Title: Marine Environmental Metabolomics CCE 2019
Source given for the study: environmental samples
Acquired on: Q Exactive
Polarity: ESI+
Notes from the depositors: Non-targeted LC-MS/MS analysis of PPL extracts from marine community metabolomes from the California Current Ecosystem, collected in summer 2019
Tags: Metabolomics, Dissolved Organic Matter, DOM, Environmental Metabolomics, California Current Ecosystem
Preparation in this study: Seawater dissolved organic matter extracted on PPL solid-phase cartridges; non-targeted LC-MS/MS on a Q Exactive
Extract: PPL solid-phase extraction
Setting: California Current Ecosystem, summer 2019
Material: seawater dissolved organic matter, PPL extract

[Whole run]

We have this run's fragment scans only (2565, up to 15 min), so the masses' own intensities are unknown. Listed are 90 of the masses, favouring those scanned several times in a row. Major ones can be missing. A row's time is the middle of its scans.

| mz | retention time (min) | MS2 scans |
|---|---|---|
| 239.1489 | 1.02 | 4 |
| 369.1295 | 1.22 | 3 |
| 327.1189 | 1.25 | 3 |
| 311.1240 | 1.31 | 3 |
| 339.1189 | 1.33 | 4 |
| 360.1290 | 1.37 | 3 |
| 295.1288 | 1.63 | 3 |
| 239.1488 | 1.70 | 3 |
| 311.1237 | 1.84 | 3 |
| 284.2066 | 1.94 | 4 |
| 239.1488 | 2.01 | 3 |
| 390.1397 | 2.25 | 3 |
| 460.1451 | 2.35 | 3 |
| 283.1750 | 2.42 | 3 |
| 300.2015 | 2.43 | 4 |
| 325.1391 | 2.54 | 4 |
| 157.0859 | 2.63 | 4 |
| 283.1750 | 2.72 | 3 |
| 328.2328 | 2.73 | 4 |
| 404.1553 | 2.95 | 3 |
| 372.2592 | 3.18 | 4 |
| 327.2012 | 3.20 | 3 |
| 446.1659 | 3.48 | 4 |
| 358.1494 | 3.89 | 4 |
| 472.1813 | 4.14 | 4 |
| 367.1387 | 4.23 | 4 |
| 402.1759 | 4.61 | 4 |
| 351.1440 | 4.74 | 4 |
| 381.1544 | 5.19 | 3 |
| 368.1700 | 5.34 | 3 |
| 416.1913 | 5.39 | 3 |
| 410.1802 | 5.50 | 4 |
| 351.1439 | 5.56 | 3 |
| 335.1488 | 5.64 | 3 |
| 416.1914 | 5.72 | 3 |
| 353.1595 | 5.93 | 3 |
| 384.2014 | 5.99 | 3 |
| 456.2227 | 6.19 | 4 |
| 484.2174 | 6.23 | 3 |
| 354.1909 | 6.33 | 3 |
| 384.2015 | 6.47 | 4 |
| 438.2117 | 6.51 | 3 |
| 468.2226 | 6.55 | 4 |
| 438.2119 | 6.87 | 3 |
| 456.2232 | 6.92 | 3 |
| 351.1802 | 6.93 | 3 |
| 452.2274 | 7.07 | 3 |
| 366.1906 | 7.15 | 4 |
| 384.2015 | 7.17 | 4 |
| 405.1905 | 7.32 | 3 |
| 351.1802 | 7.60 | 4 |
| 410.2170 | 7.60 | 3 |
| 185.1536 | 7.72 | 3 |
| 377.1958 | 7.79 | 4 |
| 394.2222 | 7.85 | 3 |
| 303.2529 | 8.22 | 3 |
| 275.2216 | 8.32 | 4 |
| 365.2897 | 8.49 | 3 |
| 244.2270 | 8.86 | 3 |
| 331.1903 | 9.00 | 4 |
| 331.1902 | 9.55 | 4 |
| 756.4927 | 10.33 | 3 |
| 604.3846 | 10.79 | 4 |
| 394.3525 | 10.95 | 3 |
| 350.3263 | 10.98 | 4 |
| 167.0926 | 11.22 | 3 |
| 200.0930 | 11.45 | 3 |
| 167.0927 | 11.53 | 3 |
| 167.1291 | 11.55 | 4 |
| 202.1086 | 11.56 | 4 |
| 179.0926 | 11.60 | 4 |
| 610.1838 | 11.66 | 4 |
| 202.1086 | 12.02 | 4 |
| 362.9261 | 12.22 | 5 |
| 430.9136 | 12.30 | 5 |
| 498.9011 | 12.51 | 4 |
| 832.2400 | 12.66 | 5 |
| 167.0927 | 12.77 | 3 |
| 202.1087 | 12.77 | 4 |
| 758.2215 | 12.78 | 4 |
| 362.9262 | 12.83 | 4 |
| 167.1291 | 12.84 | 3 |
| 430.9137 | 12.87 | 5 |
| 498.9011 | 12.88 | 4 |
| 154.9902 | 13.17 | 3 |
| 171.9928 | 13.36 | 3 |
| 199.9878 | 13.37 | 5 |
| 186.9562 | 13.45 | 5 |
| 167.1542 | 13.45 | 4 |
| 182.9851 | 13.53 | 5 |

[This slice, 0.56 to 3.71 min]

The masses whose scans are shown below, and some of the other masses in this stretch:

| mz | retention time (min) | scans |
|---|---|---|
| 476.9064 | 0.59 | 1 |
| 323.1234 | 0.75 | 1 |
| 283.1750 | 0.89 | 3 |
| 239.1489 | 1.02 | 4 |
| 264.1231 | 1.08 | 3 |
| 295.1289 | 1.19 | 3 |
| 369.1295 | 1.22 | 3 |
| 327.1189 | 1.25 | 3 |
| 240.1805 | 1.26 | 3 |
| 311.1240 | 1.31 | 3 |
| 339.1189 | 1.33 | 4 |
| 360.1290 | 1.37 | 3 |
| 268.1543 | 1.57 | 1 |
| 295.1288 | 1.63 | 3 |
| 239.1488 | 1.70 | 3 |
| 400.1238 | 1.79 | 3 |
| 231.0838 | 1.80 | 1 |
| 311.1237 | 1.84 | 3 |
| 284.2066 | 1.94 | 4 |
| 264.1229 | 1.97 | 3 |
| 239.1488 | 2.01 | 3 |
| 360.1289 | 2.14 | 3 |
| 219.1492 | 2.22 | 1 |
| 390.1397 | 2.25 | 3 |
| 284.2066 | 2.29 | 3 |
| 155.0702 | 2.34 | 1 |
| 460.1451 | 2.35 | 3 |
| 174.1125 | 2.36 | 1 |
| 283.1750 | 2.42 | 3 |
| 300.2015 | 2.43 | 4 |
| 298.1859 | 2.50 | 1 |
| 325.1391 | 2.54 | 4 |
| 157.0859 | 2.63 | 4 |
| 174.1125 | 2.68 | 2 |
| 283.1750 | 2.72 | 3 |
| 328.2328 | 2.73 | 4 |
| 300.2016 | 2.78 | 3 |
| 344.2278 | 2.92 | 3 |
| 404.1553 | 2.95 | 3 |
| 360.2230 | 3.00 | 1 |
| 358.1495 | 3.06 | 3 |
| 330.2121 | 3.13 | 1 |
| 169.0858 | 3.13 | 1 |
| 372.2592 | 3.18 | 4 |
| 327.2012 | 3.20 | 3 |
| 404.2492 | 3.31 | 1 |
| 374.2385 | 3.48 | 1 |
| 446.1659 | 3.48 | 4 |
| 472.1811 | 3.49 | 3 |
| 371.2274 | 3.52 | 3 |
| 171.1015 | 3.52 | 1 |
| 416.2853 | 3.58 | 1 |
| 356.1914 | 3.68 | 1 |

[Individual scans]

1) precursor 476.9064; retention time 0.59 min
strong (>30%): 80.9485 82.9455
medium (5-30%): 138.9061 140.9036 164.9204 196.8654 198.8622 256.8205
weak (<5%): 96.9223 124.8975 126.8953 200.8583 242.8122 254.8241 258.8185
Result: Reads as inorganic or metal-containing ion. (p = 0.80)

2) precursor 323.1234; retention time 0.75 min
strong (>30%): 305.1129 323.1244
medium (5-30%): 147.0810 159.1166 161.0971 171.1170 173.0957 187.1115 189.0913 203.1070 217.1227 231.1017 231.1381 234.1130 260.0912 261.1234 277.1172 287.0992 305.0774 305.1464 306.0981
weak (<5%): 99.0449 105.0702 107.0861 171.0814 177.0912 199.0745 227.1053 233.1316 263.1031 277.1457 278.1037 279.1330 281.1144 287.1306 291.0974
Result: Ion C15H19N2O6+, likely [M+H]+ of C15H18N2O6; structure open. (p = 0.79).
Peak formulas, by exact mass:
  99.0449 C5H7O2+
  105.0702 C8H9+
  107.0861 C8H11+
  147.0810 C10H11O+ (loss of C5H8N2O5)
  159.1166 C12H15+ (loss of C3H4N2O6)
  161.0971 C11H13O+ (loss of C4H6N2O5)
  171.0814 C12H11O+ (loss of C3H8N2O5)
  171.1170 C13H15+ (loss of C2H4N2O6)
  173.0957 C12H13O+ (loss of C3H6N2O5)
  177.0912 C11H13O2+ (loss of C4H6N2O4)
  187.1115 C13H15O+ (loss of C2H4N2O5)
  189.0913 C12H13O2+ (loss of C3H6N2O4)
  203.1070 C13H15O2+ (loss of C2H4N2O4)
  217.1227 C14H17O2+ (loss of CH2N2O4)
  231.1017 C14H15O3+ (loss of CH4N2O3)
  234.1130 C13H16NO3+ (loss of C2H3NO3)
  261.1234 C14H17N2O3+ (loss of CH2O3)
  263.1031 C13H15N2O4+ (loss of C2H4O2)
  278.1037 C14H16NO5+ (loss of CH3NO)
  281.1144 C13H17N2O5+ (loss of C2H2O)
  306.0981 C15H16NO6+ (loss of NH3)
  323.1244 C15H19N2O6+ (precursor)

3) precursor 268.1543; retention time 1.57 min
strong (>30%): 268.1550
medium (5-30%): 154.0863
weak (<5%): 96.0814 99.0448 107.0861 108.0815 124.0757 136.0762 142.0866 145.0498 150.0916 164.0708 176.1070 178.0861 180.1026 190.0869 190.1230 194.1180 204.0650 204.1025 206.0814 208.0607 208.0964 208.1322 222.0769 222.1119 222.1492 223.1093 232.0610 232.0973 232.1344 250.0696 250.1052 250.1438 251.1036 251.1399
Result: Composition C14H22NO4+; not identified further. (p = 0.98).
Peak formulas, by exact mass:
  96.0814 C6H10N+ (loss of C8H12O4)
  99.0448 C5H7O2+ (loss of C9H15NO2)
  107.0861 C8H11+ (loss of C6H11NO4)
  108.0815 C7H10N+ (loss of C7H12O4)
  124.0757 C7H10NO+ (loss of C7H12O3)
  136.0762 C8H10NO+ (loss of C6H12O3)
  142.0866 C7H12NO2+ (loss of C7H10O2)
  145.0498 C6H9O4+ (loss of C8H13N)
  150.0916 C9H12NO+ (loss of C5H10O3)
  154.0863 C8H12NO2+ (loss of C6H10O2)
  164.0708 C9H10NO2+ (loss of C5H12O2)
  176.1070 C11H14NO+ (loss of C3H8O3)
  178.0861 C10H12NO2+ (loss of C4H10O2)
  180.1026 C10H14NO2+ (loss of C4H8O2)
  190.0869 C11H12NO2+
  190.1230 C12H16NO+ (loss of C2H6O3)
  194.1180 C11H16NO2+ (loss of C3H6O2)
  204.1025 C12H14NO2+
  206.0814 C11H12NO3+
  222.1492 C13H20NO2+ (loss of CH2O2)
  232.1344 C14H18NO2+ (loss of 2 H2O)
  250.1438 C14H20NO3+ (loss of H2O)
  268.1550 C14H22NO4+ (precursor)

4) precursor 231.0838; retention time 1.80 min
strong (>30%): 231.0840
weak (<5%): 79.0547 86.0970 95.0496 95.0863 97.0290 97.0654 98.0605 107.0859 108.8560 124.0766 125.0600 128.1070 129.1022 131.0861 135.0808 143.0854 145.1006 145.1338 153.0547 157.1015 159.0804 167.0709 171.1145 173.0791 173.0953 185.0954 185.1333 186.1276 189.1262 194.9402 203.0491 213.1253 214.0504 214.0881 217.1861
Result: Fragments with one fitting formula: 157.1015 C12H13+, 131.0861 C10H11+, 107.0859 C8H11+, 98.0605 C5H8NO+, 95.0496 C6H7O+, 79.0547 C6H7+.

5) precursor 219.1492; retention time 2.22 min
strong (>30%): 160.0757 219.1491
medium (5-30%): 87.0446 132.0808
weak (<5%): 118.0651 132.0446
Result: Ion C13H19N2O+, likely [M+H]+ of C13H18N2O; structure open. (p = 0.70). Likely class: Indoles and derivatives.
Possible structures (probability):
  18% Cinobufotenine, C[N+](C)(C)CCc1c[nH]c2ccc(O)cc12 as [M]+
  3% N-despropyl ropinirole, CCCNCCc1cccc2c1CC(=O)N2 as [M+H]+
  79% not listed
Peak formulas, by exact mass:
  132.0446 C8H6NO+ (loss of C5H13N)
  132.0808 C9H10N+ (loss of C4H9NO)
  160.0757 C10H10NO+ (loss of C3H9N)
  219.1491 C13H19N2O+ (precursor)

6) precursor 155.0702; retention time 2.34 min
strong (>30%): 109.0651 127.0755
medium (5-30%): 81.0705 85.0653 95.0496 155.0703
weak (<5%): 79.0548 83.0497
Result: Composition C8H11O3+; not identified further. (p = 1.00).
Peak formulas, by exact mass:
  79.0548 C6H7+ (loss of C2H4O3)
  81.0705 C6H9+ (loss of C2H2O3)
  83.0497 C5H7O+ (loss of C3H4O2)
  85.0653 C5H9O+ (loss of C3H2O2)
  95.0496 C6H7O+ (loss of C2H4O2)
  109.0651 C7H9O+ (loss of CH2O2)
  127.0755 C7H11O2+ (loss of CO)
  155.0703 C8H11O3+ (precursor)

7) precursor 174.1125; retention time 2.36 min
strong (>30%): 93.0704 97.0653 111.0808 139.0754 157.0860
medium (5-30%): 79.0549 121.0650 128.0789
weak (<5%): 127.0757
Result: Ion C8H16NO3+, likely [M+NH4]+ of C8H12O3; structure open. (p = 0.93).
Peak formulas, by exact mass:
  79.0549 C6H7+
  93.0704 C7H9+
  97.0653 C6H9O+ (loss of C2H7NO2)
  111.0808 C7H11O+ (loss of CH5NO2)
  121.0650 C8H9O+ (loss of 2 H2O + NH3)
  139.0754 C8H11O2+ (loss of H2O + NH3)
  157.0860 C8H13O3+ (loss of NH3)

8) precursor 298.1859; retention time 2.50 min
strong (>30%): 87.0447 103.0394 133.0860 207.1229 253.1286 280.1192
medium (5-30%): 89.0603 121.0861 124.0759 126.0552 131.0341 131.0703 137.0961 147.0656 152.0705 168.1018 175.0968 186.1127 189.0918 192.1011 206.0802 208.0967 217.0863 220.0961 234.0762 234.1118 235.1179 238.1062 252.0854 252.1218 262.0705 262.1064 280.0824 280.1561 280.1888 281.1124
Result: Tentative composition C12H28NO7+. (p = 0.76).
Peak formulas, by exact mass:
  87.0447 C4H7O2+
  89.0603 C4H9O2+
  103.0394 C4H7O3+
  121.0861 C5H13O3+ (loss of C7H15NO4)
  124.0759 C7H10NO+
  126.0552 C6H8NO2+
  131.0341 C5H7O4+
  131.0703 C6H11O3+
  133.0860 C6H13O3+ (loss of C6H15NO4)
  137.0961 C9H13O+
  147.0656 C6H11O4+
  152.0705 C8H10NO2+
  168.1018 C9H14NO2+
  186.1127 C9H16NO3+
  207.1229 C9H19O5+ (loss of C3H9NO2)
  235.1179 C10H19O6+
  253.1286 C10H21O7+ (loss of C2H7N)

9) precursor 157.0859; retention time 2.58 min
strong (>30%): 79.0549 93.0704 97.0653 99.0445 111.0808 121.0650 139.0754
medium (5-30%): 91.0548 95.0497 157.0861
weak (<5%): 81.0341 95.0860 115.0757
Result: Composition C8H13O3+; not identified further. (p = 1.00).
Peak formulas, by exact mass:
  79.0549 C6H7+ (loss of C2H6O3)
  91.0548 C7H7+
  93.0704 C7H9+ (loss of CH2O2 + H2O)
  95.0497 C6H7O+ (loss of C2H6O2)
  95.0860 C7H11+ (loss of CH2O3)
  97.0653 C6H9O+ (loss of C2H4O2)
  99.0445 C5H7O2+ (loss of C3H6O)
  111.0808 C7H11O+ (loss of CH2O2)
  121.0650 C8H9O+ (loss of 2 H2O)
  139.0754 C8H11O2+ (loss of H2O)
  157.0861 C8H13O3+ (precursor)

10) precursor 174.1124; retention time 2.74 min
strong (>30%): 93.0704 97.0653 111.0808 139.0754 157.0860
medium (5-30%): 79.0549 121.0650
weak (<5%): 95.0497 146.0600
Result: Ion C8H16NO3+, likely [M+NH4]+ of C8H12O3; structure open. (p = 0.93).
Peak formulas, by exact mass:
  79.0549 C6H7+
  93.0704 C7H9+
  97.0653 C6H9O+ (loss of C2H7NO2)
  111.0808 C7H11O+ (loss of CH5NO2)
  121.0650 C8H9O+ (loss of 2 H2O + NH3)
  139.0754 C8H11O2+ (loss of H2O + NH3)
  157.0860 C8H13O3+ (loss of NH3)

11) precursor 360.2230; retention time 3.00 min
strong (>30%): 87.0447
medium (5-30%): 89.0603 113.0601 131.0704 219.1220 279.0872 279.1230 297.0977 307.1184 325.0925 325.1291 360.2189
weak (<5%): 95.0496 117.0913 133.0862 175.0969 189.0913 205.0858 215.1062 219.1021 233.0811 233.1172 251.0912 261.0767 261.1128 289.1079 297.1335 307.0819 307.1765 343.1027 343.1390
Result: Tentative composition C14H34NO9+. Another ion of the same compound would help confirm this. (p = 0.80).
Peak formulas, by exact mass:
  87.0447 C4H7O2+
  89.0603 C4H9O2+
  113.0601 C6H9O2+
  131.0704 C6H11O3+
  175.0969 C8H15O4+

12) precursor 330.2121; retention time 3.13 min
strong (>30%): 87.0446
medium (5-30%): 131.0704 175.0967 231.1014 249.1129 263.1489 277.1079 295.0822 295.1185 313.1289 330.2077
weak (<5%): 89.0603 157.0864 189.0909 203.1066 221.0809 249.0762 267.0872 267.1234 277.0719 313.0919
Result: Fragments with one fitting formula: 87.0446 C4H7O2+.

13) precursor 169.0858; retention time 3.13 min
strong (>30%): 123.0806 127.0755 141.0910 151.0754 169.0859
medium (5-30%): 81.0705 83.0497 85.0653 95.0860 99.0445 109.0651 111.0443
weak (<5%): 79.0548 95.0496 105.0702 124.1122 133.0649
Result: Composition C9H13O3+; not identified further. (p = 1.00).
Peak formulas, by exact mass:
  79.0548 C6H7+ (loss of C3H6O3)
  81.0705 C6H9+ (loss of C3H4O3)
  83.0497 C5H7O+ (loss of C4H6O2)
  85.0653 C5H9O+ (loss of C4H4O2)
  95.0496 C6H7O+ (loss of C3H6O2)
  95.0860 C7H11+ (loss of C2H2O3)
  99.0445 C5H7O2+ (loss of C4H6O)
  109.0651 C7H9O+ (loss of C2H4O2)
  111.0443 C6H7O2+ (loss of C3H6O)
  123.0806 C8H11O+ (loss of CH2O2)
  127.0755 C7H11O2+ (loss of C2H2O)
  141.0910 C8H13O2+ (loss of CO)
  151.0754 C9H11O2+ (loss of H2O)
  169.0859 C9H13O3+ (precursor)

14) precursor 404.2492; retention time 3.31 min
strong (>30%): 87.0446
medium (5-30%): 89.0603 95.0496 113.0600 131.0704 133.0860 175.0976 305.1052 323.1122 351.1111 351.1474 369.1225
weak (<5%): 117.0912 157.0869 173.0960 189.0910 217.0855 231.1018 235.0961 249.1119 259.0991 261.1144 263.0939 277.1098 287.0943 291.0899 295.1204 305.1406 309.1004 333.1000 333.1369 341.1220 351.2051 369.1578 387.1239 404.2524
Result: Tentative composition C16H38NO10+. Another ion of the same compound would help confirm this. (p = 0.59).
Peak formulas, by exact mass:
  87.0446 C4H7O2+
  89.0603 C4H9O2+
  95.0496 C6H7O+
  113.0600 C6H9O2+
  131.0704 C6H11O3+
  133.0860 C6H13O3+
  175.0976 C8H15O4+
  404.2524 C16H38NO10+ (precursor)

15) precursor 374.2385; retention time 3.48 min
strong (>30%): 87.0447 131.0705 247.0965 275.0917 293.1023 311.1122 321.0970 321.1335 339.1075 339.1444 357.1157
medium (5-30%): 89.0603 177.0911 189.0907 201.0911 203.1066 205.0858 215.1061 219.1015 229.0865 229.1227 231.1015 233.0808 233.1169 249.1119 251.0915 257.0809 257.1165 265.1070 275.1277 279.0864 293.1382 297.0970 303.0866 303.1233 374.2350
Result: Fragments with one fitting formula: 131.0705 C6H11O3+, 89.0603 C4H9O2+, 87.0447 C4H7O2+.

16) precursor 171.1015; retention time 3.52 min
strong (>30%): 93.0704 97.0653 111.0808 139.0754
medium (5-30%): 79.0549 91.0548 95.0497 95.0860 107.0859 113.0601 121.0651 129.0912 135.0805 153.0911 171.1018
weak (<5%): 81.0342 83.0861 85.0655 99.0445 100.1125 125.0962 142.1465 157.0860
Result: Ion C9H15O3+, likely [M+H]+ of C9H14O3; structure open. (p = 0.80).
Peak formulas, by exact mass:
  79.0549 C6H7+ (loss of C3H8O3)
  83.0861 C6H11+ (loss of C3H4O3)
  91.0548 C7H7+
  93.0704 C7H9+ (loss of C2H6O3)
  95.0497 C6H7O+ (loss of C3H8O2)
  95.0860 C7H11+ (loss of C2H4O3)
  97.0653 C6H9O+ (loss of C3H6O2)
  107.0859 C8H11+ (loss of CH2O2 + H2O)
  111.0808 C7H11O+ (loss of C2H4O2)
  113.0601 C6H9O2+ (loss of C3H6O)
  121.0651 C8H9O+
  129.0912 C7H13O2+ (loss of C2H2O)
  135.0805 C9H11O+ (loss of 2 H2O)
  139.0754 C8H11O2+ (loss of CH4O)
  153.0911 C9H13O2+ (loss of H2O)
  157.0860 C8H13O3+ (loss of CH2)
  171.1018 C9H15O3+ (precursor)

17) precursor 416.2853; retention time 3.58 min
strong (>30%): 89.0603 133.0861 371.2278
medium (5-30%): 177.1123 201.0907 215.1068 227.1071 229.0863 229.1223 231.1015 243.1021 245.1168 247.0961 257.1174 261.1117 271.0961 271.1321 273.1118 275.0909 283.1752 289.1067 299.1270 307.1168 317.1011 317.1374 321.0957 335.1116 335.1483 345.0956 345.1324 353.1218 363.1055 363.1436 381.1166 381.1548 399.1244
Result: Ion C18H42NO9+, likely [M+NH4]+ of C18H38O9; structure open. (p = 0.94). Likely class: Organooxygen compounds.
Peak formulas, by exact mass:
  89.0603 C4H9O2+
  133.0861 C6H13O3+
  177.1123 C8H17O4+
  201.0907 C13H13O2+
  215.1068 C14H15O2+
  283.1752 C12H27O7+ (loss of C6H15NO2)
  371.2278 C16H35O9+ (loss of C2H7N)

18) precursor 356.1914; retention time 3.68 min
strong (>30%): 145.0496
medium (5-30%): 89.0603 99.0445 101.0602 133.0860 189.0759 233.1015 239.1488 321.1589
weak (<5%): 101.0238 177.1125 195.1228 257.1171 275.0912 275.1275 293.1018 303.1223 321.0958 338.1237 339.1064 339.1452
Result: Fragments with one fitting formula: 133.0860 C6H13O3+, 101.0602 C5H9O2+, 99.0445 C5H7O2+, 89.0603 C4H9O2+.

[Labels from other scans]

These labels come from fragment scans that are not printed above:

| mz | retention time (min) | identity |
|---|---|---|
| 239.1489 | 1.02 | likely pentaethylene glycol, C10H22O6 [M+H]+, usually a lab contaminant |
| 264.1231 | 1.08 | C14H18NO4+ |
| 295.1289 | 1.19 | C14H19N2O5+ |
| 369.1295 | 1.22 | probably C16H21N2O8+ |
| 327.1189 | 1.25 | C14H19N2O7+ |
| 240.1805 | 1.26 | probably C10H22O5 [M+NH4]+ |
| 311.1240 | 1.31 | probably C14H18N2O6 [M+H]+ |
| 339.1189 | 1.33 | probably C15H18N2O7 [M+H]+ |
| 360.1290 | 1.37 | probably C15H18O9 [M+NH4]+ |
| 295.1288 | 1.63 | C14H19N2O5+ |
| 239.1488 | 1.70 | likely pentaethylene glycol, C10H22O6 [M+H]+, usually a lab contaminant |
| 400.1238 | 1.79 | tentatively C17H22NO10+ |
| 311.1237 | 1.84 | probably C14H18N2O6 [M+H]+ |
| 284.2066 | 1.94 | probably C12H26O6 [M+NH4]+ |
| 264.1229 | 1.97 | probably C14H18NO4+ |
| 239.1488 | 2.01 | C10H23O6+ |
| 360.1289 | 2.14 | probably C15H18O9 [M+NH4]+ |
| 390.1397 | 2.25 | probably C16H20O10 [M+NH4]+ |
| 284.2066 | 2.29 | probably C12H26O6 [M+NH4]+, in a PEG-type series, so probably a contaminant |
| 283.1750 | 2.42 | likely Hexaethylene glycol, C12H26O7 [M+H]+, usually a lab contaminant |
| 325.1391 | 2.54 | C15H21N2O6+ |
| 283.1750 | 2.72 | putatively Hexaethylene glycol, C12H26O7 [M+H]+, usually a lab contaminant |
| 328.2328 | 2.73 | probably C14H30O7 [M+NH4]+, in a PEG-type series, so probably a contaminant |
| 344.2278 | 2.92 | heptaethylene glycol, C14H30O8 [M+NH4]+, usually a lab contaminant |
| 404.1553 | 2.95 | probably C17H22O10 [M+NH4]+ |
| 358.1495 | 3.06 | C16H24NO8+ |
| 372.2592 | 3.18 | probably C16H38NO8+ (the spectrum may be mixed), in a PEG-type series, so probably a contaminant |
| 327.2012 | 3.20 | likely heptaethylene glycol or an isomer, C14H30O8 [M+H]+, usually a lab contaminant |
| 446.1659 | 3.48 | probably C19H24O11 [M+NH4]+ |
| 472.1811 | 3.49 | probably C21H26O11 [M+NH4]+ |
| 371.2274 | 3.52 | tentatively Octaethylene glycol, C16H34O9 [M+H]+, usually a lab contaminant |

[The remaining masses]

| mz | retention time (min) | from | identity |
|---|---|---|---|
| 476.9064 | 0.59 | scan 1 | probably an inorganic or metal-containing ion |
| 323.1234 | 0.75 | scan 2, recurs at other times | probably C15H18N2O6 [M+H]+ (perhaps background, or a peak's tail) |
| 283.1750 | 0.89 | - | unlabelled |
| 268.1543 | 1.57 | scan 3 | C14H22NO4+ |
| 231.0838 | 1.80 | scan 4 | unlabelled |
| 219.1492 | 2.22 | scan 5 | probably C13H18N2O [M+H]+ |
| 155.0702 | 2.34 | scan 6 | C8H11O3+ |
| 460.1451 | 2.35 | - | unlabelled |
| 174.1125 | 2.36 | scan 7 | probably C8H12O3 [M+NH4]+ |
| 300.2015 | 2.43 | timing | probably [M+NH4]+ of the molecule that gives 283.1750 (likely Hexaethylene glycol), usually a lab contaminant |
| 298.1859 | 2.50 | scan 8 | tentatively C12H28NO7+ |
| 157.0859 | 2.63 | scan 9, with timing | probably [M+H]+ of the molecule that gives 174.1125 (C8H12O3) |
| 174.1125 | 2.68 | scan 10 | probably C8H12O3 [M+NH4]+ |
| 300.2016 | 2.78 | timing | probably [M+NH4]+ of the molecule that gives 283.1750 (putatively Hexaethylene glycol), usually a lab contaminant |
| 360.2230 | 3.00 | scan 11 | tentatively C14H34NO9+ |
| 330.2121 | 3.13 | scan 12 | unlabelled |
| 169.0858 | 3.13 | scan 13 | C9H13O3+ |
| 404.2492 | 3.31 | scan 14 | tentatively C16H38NO10+ |
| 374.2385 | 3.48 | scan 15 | unlabelled |
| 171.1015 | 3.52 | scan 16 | probably C9H14O3 [M+H]+ |
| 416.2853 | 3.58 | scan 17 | probably C18H38O9 [M+NH4]+, in a PEG-type series, so probably a contaminant |
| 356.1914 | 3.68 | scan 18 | unlabelled |

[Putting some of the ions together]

- At 2.42 min, 2 masses probably come from one molecule, likely Hexaethylene glycol (C12H26O7), usually a lab contaminant: 283.1750 [M+H]+ and 300.2015 [M+NH4]+.
- At 2.68 min, 2 masses probably come from one molecule, C8H12O3: 174.1125 [M+NH4]+ and 157.0859 [M+H]+.
- At 2.72 min, 2 masses probably come from one molecule, putatively Hexaethylene glycol (C12H26O7), usually a lab contaminant: 283.1750 [M+H]+ and 300.2016 [M+NH4]+.